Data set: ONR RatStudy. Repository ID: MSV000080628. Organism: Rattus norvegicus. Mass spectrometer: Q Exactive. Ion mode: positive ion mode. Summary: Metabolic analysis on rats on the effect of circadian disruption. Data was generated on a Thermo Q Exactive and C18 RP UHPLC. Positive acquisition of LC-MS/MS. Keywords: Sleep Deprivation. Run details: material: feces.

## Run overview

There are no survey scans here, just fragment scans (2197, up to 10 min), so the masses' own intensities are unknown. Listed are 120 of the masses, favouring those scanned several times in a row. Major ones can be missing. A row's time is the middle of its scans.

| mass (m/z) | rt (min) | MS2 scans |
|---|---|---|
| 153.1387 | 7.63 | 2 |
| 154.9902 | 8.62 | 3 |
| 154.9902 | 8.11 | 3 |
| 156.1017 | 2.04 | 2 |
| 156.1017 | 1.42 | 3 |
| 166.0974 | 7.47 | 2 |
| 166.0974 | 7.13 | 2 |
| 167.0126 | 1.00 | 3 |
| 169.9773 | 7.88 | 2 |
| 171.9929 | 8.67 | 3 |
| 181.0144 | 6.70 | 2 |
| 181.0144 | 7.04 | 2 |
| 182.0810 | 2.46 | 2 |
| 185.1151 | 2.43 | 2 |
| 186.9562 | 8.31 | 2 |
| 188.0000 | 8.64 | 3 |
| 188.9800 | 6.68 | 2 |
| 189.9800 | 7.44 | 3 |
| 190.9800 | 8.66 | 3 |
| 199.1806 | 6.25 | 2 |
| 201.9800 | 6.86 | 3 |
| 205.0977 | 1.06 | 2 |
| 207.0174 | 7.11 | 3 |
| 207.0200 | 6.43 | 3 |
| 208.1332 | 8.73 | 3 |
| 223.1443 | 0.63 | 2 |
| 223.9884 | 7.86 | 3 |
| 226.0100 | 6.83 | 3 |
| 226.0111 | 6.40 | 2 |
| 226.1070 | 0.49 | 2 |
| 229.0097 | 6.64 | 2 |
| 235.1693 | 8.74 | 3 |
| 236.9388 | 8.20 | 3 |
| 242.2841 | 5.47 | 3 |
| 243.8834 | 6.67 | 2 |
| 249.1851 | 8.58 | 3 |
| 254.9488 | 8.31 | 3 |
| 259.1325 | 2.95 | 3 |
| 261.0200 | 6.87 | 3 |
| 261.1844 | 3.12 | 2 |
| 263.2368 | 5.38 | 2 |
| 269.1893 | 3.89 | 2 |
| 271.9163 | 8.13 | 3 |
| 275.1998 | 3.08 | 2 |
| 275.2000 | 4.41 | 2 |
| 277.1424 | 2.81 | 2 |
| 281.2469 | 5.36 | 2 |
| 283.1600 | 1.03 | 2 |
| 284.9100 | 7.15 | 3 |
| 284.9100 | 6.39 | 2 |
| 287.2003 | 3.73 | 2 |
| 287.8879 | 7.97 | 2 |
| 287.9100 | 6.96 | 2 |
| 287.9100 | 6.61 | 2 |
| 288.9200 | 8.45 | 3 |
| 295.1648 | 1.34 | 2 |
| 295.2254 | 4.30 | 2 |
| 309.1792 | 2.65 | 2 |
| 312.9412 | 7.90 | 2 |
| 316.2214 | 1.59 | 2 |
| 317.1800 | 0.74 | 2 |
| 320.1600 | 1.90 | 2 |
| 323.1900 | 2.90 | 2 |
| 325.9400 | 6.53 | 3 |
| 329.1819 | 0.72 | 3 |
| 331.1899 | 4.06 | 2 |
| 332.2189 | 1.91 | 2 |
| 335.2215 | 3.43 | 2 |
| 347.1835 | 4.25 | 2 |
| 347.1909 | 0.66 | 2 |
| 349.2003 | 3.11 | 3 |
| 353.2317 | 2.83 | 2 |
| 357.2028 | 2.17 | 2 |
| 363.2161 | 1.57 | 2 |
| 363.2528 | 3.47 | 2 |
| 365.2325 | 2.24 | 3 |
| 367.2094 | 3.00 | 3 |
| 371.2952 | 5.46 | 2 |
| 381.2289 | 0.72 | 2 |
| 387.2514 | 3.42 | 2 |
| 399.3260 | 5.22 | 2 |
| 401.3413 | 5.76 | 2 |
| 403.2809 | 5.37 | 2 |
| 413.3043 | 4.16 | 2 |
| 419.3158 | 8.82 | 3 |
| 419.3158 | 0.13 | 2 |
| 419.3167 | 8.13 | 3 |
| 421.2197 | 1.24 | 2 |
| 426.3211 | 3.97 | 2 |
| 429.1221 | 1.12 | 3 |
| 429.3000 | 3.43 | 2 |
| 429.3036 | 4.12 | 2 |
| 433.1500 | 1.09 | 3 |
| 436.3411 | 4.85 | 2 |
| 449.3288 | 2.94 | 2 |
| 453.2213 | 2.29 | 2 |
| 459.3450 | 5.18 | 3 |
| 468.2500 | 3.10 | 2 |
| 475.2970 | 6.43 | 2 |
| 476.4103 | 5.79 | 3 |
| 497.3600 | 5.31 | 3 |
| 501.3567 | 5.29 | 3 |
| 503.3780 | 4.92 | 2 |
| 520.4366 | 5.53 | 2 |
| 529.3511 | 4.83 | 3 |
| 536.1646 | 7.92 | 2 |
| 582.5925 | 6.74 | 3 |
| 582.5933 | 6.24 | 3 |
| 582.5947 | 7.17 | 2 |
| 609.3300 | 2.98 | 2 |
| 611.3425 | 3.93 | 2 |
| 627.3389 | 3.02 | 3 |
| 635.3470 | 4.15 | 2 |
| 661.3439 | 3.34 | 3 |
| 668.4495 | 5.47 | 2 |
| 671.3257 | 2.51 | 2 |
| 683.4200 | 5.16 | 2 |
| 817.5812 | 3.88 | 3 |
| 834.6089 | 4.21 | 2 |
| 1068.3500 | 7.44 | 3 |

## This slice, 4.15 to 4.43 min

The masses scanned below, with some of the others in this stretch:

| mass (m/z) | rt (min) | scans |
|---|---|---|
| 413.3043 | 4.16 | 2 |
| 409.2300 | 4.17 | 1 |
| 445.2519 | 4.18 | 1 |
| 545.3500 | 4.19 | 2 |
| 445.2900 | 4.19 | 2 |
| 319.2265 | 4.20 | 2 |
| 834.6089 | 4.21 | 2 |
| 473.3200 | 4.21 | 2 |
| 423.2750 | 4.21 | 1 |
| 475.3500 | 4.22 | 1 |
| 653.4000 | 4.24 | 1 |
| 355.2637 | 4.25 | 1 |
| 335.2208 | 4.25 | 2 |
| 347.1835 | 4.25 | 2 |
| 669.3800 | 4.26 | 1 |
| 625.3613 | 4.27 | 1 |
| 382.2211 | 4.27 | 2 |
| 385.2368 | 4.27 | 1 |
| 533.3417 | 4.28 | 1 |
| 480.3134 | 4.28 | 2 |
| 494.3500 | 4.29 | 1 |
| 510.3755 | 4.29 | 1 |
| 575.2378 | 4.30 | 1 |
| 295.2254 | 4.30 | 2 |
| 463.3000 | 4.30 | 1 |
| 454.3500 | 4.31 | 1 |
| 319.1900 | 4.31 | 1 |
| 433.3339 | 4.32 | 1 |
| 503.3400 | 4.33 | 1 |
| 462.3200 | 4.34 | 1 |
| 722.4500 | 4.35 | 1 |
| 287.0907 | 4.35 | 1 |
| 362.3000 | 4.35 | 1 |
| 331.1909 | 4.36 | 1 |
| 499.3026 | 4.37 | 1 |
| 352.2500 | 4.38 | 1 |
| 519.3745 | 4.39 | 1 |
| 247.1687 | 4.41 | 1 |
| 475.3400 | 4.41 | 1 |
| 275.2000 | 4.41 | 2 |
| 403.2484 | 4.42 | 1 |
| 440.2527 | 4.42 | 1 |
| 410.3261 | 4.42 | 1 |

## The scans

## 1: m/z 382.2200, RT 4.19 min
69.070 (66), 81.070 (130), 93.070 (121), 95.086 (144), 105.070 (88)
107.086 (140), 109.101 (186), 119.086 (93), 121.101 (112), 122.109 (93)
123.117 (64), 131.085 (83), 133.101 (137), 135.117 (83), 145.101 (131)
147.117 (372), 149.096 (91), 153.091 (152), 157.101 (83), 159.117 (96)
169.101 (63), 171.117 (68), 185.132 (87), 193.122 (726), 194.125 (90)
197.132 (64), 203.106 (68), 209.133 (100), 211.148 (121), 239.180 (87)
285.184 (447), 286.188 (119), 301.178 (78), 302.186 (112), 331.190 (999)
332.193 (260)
Likely formula C20H28O6 ([M+NH4]+, ion C20H32NO6+).
Peak assignments:
  69.070 = C5H9+
  81.070 = C6H9+
  93.070 = C7H9+
  95.086 = C7H11+
  105.070 = C8H9+
  107.086 = C8H11+
  109.101 = C8H13+
  119.086 = C9H11+
  123.117 = C9H15+
  131.085 = C10H11+
  135.117 = C10H15+
  145.101 = C11H13+
  147.117 = C11H15+
  149.096 = C10H13O+
  153.091 = C9H13O2+
  157.101 = C12H13+
  159.117 = C12H15+
  169.101 = C13H13+
  171.117 = C13H15+
  185.132 = C14H17+
  193.122 = C12H17O2+
  197.132 = C15H17+
  203.106 = C13H15O2+
  209.133 = C16H17+
  239.180 = C18H23+
  285.184 = C19H25O2+
  301.178 = C19H25O3+
  302.186 = C19H26O3+•

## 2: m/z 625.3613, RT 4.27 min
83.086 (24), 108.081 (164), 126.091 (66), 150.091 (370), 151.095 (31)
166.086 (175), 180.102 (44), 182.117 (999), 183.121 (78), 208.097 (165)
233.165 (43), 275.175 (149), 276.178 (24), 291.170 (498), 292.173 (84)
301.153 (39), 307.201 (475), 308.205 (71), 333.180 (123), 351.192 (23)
Ion formula probably C34H49N4O7+.
Peak assignments:
  108.081 = C7H10N+
  126.091 = C7H12NO+
  150.091 = C9H12NO+
  166.086 = C9H12NO2+
  180.102 = C10H14NO2+
  182.117 = C10H16NO2+
  208.097 = C11H14NO3+
  233.165 = C14H21N2O+
  275.175 = C16H23N2O2+
  291.170 = C16H23N2O3+
  307.201 = C17H27N2O3+
  333.180 = C18H25N2O4+

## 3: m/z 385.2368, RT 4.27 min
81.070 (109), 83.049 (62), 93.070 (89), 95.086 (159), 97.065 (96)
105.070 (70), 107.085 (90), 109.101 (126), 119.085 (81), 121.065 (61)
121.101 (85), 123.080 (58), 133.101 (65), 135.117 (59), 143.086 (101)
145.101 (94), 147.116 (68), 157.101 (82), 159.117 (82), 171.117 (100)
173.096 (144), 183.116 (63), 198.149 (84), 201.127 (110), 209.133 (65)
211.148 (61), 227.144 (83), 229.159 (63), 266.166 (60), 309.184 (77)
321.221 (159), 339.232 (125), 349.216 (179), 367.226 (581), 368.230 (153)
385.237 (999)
Composition C24H33O4+; not identified further. Likely class: Steroids and steroid derivatives.
Peak assignments:
  81.070 = C6H9+
  83.049 = C5H7O+
  93.070 = C7H9+
  95.086 = C7H11+
  97.065 = C6H9O+
  105.070 = C8H9+
  107.085 = C8H11+
  109.101 = C8H13+
  119.085 = C9H11+
  121.065 = C8H9O+
  123.080 = C8H11O+
  135.117 = C10H15+
  143.086 = C11H11+
  145.101 = C11H13+
  147.116 = C11H15+
  157.101 = C12H13+
  159.117 = C12H15+
  171.117 = C13H15+
  173.096 = C12H13O+
  183.116 = C14H15+
  201.127 = C14H17O+
  209.133 = C16H17+
  211.148 = C16H19+
  227.144 = C16H19O+
  229.159 = C16H21O+
  266.166 = C19H22O+•
  309.184 = C21H25O2+
  321.221 = C23H29O+
  339.232 = C23H31O2+
  349.216 = C24H29O2+
  367.226 = C24H31O3+
  385.237 = C24H33O4+ (precursor)

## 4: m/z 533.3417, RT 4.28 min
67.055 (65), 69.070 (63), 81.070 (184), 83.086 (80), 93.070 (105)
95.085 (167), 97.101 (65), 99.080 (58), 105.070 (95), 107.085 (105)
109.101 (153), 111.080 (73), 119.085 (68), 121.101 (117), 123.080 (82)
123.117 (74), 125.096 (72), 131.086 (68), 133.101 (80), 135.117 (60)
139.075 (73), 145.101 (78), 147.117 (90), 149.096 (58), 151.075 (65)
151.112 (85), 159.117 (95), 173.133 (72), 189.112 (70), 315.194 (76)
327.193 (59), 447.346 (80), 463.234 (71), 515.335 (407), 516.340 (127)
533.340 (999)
Low-mass fragments fit 173.133 C13H17+, 159.117 C12H15+, 149.096 C10H13O+, 147.117 C11H15+, 145.101 C11H13+, 135.117 C10H15+, 131.086 C10H11+, 123.117 C9H15+, 119.085 C9H11+, 109.101 C8H13+, 107.085 C8H11+, 105.070 C8H9+, 97.101 C7H13+, 95.085 C7H11+, 93.070 C7H9+, 83.086 C6H11+, 81.070 C6H9+, 69.070 C5H9+, 67.055 C5H7+. Formula candidates: C26H49N2O9+, score 0.31; C29H50NaO7+, score 0.10.

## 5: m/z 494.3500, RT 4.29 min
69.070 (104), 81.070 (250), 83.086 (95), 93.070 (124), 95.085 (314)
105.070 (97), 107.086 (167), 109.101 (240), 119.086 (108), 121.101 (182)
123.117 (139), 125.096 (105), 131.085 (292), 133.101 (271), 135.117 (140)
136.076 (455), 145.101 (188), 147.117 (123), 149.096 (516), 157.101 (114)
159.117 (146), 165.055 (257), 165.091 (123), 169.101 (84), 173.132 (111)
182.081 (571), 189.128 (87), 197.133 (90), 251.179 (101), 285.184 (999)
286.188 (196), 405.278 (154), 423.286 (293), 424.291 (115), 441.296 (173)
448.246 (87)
Low-mass fragments fit 173.132 C13H17+, 169.101 C13H13+, 159.117 C12H15+, 157.101 C12H13+, 147.117 C11H15+, 145.101 C11H13+, 135.117 C10H15+, 131.085 C10H11+, 123.117 C9H15+, 119.086 C9H11+, 109.101 C8H13+, 107.086 C8H11+, 105.070 C8H9+, 95.085 C7H11+, 93.070 C7H9+, 83.086 C6H11+, 81.070 C6H9+, 69.070 C5H9+. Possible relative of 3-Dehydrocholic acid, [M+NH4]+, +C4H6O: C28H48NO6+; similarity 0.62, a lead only.

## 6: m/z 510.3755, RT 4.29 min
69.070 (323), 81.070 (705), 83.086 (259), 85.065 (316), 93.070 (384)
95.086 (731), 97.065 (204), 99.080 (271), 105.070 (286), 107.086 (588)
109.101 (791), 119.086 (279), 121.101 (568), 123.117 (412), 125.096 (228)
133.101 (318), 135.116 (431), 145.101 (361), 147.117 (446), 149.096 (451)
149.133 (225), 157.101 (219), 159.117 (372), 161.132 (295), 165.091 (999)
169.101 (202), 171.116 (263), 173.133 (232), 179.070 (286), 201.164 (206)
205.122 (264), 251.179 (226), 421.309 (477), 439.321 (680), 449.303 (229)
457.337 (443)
Likely formula C29H48O6 ([M+NH4]+, ion C29H52NO6+). A better scan would help confirm this.
Peak assignments:
  69.070 = C5H9+
  81.070 = C6H9+
  83.086 = C6H11+
  85.065 = C5H9O+
  93.070 = C7H9+
  95.086 = C7H11+
  97.065 = C6H9O+
  99.080 = C6H11O+
  105.070 = C8H9+
  107.086 = C8H11+
  109.101 = C8H13+
  119.086 = C9H11+
  123.117 = C9H15+
  125.096 = C8H13O+
  135.116 = C10H15+
  145.101 = C11H13+
  147.117 = C11H15+
  149.096 = C10H13O+
  149.133 = C11H17+
  157.101 = C12H13+
  159.117 = C12H15+
  161.132 = C12H17+
  165.091 = C10H13O2+
  169.101 = C13H13+
  171.116 = C13H15+
  173.133 = C13H17+
  179.070 = C10H11O3+
  201.164 = C15H21+
  205.122 = C13H17O2+
  251.179 = C19H23+
  421.309 = C29H41O2+
  439.321 = C29H43O3+

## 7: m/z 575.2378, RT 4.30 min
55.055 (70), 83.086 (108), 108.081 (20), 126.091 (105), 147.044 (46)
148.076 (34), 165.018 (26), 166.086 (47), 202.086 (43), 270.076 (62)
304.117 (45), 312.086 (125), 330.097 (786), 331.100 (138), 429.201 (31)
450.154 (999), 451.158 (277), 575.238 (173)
Low-mass fragments fit 83.086 C6H11+, 55.055 C4H7+.

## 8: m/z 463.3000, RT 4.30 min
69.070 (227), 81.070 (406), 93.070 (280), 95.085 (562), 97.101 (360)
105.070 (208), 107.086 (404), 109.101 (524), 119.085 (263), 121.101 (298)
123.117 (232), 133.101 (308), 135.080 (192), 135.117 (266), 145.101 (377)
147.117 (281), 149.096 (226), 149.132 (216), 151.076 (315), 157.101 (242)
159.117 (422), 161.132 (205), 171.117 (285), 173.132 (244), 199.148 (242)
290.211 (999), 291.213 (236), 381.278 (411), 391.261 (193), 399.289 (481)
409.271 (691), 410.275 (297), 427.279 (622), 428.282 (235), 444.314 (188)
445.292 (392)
Losses from the precursor: 2 H2O to 427.279. Low-mass fragments fit 173.132 C13H17+, 171.117 C13H15+, 161.132 C12H17+, 159.117 C12H15+, 157.101 C12H13+, 149.132 C11H17+, 147.117 C11H15+, 145.101 C11H13+, 135.117 C10H15+, 123.117 C9H15+, 119.085 C9H11+, 109.101 C8H13+, 107.086 C8H11+, 105.070 C8H9+, 97.101 C7H13+, 95.085 C7H11+, 93.070 C7H9+, 81.070 C6H9+, 69.070 C5H9+.

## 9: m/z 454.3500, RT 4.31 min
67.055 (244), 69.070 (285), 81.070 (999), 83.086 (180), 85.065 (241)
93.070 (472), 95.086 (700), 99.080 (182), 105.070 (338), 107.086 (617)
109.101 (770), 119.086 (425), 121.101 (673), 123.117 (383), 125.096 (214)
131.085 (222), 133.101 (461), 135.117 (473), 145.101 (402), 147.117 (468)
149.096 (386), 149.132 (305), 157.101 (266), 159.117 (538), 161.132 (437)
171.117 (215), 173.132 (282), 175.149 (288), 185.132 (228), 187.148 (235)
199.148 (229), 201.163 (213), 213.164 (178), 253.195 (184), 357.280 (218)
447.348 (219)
Likely formula C26H44O5 ([M+NH4]+, ion C26H48NO5+).
Peak assignments:
  67.055 = C5H7+
  69.070 = C5H9+
  81.070 = C6H9+
  83.086 = C6H11+
  85.065 = C5H9O+
  93.070 = C7H9+
  95.086 = C7H11+
  99.080 = C6H11O+
  105.070 = C8H9+
  107.086 = C8H11+
  109.101 = C8H13+
  119.086 = C9H11+
  123.117 = C9H15+
  125.096 = C8H13O+
  131.085 = C10H11+
  135.117 = C10H15+
  145.101 = C11H13+
  147.117 = C11H15+
  149.096 = C10H13O+
  149.132 = C11H17+
  157.101 = C12H13+
  159.117 = C12H15+
  161.132 = C12H17+
  171.117 = C13H15+
  173.132 = C13H17+
  175.149 = C13H19+
  185.132 = C14H17+
  187.148 = C14H19+
  199.148 = C15H19+
  201.163 = C15H21+
  213.164 = C16H21+
  357.280 = C24H37O2+

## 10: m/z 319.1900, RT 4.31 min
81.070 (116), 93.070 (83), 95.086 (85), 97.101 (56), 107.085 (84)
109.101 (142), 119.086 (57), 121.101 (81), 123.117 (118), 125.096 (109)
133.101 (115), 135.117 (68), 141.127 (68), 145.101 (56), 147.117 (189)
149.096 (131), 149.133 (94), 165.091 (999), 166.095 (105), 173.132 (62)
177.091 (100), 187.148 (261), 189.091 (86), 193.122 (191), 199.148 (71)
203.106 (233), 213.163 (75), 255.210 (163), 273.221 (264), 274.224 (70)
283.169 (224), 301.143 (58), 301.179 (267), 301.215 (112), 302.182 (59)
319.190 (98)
Composition C19H27O4+; not identified further. A better scan would help confirm this.
Peak assignments:
  81.070 = C6H9+
  93.070 = C7H9+
  95.086 = C7H11+
  97.101 = C7H13+
  107.085 = C8H11+
  109.101 = C8H13+
  119.086 = C9H11+
  123.117 = C9H15+
  125.096 = C8H13O+
  135.117 = C10H15+
  141.127 = C9H17O+
  145.101 = C11H13+
  147.117 = C11H15+
  149.096 = C10H13O+
  149.133 = C11H17+
  165.091 = C10H13O2+
  173.132 = C13H17+
  177.091 = C11H13O2+
  187.148 = C14H19+
  189.091 = C12H13O2+
  193.122 = C12H17O2+
  199.148 = C15H19+
  203.106 = C13H15O2+
  213.163 = C16H21+
  283.169 = C19H23O2+
  301.179 = C19H25O3+
  319.190 = C19H27O4+ (precursor)

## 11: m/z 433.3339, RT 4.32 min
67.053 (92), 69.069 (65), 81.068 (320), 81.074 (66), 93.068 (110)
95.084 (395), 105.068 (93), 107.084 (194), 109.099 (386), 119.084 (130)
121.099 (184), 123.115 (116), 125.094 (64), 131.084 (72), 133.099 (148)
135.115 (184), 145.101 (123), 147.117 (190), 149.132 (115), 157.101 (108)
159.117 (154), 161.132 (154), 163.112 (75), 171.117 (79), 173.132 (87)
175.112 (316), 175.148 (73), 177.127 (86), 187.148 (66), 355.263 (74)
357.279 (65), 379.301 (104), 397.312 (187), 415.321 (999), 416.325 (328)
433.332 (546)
Ion formula probably C27H45O4+. A better scan would help confirm this.

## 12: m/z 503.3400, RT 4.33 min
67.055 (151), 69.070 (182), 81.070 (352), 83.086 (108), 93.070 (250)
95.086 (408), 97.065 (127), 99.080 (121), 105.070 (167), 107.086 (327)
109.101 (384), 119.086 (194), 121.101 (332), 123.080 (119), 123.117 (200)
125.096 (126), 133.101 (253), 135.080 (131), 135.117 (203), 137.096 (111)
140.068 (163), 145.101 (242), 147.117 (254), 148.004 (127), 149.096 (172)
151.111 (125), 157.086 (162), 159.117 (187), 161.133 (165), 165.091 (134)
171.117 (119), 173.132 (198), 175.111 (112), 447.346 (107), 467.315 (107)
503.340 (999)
Composition C30H47O6+; not identified further.
Peak assignments:
  67.055 = C5H7+
  69.070 = C5H9+
  81.070 = C6H9+
  83.086 = C6H11+
  93.070 = C7H9+
  95.086 = C7H11+
  97.065 = C6H9O+
  99.080 = C6H11O+
  105.070 = C8H9+
  107.086 = C8H11+
  109.101 = C8H13+
  119.086 = C9H11+
  123.080 = C8H11O+
  123.117 = C9H15+
  125.096 = C8H13O+
  135.080 = C9H11O+
  135.117 = C10H15+
  137.096 = C9H13O+
  145.101 = C11H13+
  147.117 = C11H15+
  149.096 = C10H13O+
  151.111 = C10H15O+
  157.086 = C8H13O3+
  159.117 = C12H15+
  161.133 = C12H17+
  165.091 = C10H13O2+
  171.117 = C13H15+
  173.132 = C13H17+
  175.111 = C12H15O+
  447.346 = C28H47O4+
  467.315 = C30H43O4+
  503.340 = C30H47O6+ (precursor)

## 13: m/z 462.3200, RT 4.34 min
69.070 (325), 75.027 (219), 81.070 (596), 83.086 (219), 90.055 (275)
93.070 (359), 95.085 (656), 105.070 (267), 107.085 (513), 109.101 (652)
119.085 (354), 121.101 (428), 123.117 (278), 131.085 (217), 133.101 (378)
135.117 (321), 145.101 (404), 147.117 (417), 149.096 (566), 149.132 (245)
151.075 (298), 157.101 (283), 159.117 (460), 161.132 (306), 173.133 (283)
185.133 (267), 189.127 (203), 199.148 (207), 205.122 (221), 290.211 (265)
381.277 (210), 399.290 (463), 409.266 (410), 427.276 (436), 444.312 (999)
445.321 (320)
Composition C27H44NO5+; not identified further.
Peak assignments:
  69.070 = C5H9+
  81.070 = C6H9+
  83.086 = C6H11+
  90.055 = C3H8NO2+
  93.070 = C7H9+
  95.085 = C7H11+
  105.070 = C8H9+
  107.085 = C8H11+
  109.101 = C8H13+
  119.085 = C9H11+
  123.117 = C9H15+
  131.085 = C10H11+
  135.117 = C10H15+
  145.101 = C11H13+
  147.117 = C11H15+
  149.096 = C10H13O+
  149.132 = C11H17+
  151.075 = C9H11O2+
  157.101 = C12H13+
  159.117 = C12H15+
  161.132 = C12H17+
  173.133 = C13H17+
  185.133 = C14H17+
  189.127 = C13H17O+
  199.148 = C15H19+
  205.122 = C13H17O2+
  290.211 = C18H28NO2+
  381.277 = C26H37O2+
  399.290 = C26H39O3+
  444.312 = C27H42NO4+
  445.321 = C27H43NO4+•

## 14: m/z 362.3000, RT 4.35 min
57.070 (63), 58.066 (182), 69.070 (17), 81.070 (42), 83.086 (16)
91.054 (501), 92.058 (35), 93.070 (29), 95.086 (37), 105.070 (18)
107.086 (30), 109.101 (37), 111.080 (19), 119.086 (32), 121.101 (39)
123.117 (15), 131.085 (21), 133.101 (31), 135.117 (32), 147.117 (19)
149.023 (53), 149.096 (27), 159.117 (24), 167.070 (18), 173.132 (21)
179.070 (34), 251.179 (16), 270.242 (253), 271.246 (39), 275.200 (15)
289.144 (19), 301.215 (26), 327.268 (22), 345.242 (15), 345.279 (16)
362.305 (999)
Low-mass fragments fit 135.117 C10H15+, 119.086 C9H11+, 109.101 C8H13+, 107.086 C8H11+, 95.086 C7H11+, 93.070 C7H9+, 91.054 C7H7+, 81.070 C6H9+, 58.066 C3H8N+, 57.070 C4H9+. Formula candidates: C18H40N3O4+, score 0.13.

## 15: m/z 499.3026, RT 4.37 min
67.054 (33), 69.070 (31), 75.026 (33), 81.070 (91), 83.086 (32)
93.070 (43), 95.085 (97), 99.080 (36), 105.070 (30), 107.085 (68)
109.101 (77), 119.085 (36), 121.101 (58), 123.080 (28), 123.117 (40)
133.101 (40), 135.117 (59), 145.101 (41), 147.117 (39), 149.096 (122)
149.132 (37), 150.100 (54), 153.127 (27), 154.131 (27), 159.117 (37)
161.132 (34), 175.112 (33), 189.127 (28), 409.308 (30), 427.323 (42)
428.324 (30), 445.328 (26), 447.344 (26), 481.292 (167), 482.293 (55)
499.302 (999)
Likely formula C28H44O6 ([M+Na]+, ion C28H44NaO6+).
Peak assignments:
  67.054 = C5H7+
  69.070 = C5H9+
  81.070 = C6H9+
  83.086 = C6H11+
  93.070 = C7H9+
  95.085 = C7H11+
  99.080 = C6H11O+
  105.070 = C8H9+
  107.085 = C8H11+
  109.101 = C8H13+
  119.085 = C9H11+
  123.080 = C8H11O+
  123.117 = C9H15+
  135.117 = C10H15+
  145.101 = C11H13+
  147.117 = C11H15+
  149.096 = C10H13O+
  149.132 = C11H17+
  153.127 = C10H17O+
  159.117 = C12H15+
  161.132 = C12H17+
  175.112 = C12H15O+
  189.127 = C13H17O+
  481.292 = C28H42NaO5+
  499.302 = C28H44NaO6+ (precursor)

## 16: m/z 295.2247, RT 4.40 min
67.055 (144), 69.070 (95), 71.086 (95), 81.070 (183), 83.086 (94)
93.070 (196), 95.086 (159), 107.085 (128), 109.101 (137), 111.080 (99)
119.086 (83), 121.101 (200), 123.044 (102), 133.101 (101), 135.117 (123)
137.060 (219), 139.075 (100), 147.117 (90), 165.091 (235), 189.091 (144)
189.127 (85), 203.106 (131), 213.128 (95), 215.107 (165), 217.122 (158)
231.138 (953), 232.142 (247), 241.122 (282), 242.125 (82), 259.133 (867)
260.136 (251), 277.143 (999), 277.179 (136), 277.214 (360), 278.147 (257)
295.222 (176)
Ion formula probably C18H31O3+. A better scan would help confirm this. Much of the strong signal is not assigned to this ion.

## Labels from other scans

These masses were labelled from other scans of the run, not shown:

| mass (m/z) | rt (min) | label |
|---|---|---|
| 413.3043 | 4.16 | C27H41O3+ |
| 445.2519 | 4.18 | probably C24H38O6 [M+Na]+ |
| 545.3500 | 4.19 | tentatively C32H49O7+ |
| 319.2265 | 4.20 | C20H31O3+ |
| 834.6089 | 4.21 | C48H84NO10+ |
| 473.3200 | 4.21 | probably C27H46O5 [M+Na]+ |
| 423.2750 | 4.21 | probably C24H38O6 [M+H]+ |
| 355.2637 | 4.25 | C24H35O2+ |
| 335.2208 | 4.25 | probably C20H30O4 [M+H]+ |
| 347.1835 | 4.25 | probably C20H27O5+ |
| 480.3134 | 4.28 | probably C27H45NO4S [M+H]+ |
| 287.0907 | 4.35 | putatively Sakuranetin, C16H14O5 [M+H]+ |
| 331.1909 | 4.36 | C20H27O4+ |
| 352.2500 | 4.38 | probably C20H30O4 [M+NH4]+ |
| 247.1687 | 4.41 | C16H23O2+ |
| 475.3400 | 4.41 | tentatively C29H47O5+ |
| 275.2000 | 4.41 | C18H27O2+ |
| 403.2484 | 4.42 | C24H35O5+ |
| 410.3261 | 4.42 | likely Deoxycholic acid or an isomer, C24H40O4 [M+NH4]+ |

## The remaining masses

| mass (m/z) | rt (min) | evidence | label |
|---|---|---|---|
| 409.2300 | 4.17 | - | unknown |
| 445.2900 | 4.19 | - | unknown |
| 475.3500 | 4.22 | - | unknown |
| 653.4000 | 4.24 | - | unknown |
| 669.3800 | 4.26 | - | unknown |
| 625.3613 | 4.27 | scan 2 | tentatively C34H49N4O7+ |
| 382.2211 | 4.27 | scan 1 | probably C20H28O6 [M+NH4]+ |
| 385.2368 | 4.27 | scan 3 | C24H33O4+ |
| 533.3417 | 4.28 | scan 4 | unknown |
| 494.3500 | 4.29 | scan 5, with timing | probably [M+NH4]+ of the molecule that gives 499.3026 (C28H44O6) |
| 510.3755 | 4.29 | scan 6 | probably C29H48O6 [M+NH4]+ |
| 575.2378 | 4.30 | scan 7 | unknown |
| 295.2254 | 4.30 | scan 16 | tentatively C18H31O3+ (the spectrum may be mixed) |
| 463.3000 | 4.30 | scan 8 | unknown |
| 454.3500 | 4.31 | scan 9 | probably C26H44O5 [M+NH4]+ |
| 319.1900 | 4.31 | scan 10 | probably C19H27O4+ |
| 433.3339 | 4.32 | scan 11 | tentatively C27H45O4+ |
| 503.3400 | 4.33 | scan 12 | C30H47O6+ |
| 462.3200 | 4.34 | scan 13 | C27H44NO5+ |
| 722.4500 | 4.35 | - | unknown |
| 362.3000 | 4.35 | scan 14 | unknown |
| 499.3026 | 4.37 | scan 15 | probably C28H44O6 [M+Na]+ |
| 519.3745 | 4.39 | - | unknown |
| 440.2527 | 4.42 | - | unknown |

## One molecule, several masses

- At 4.37 min, 2 masses probably come from one molecule, C28H44O6: 499.3026 [M+Na]+ and 494.3500 [M+NH4]+.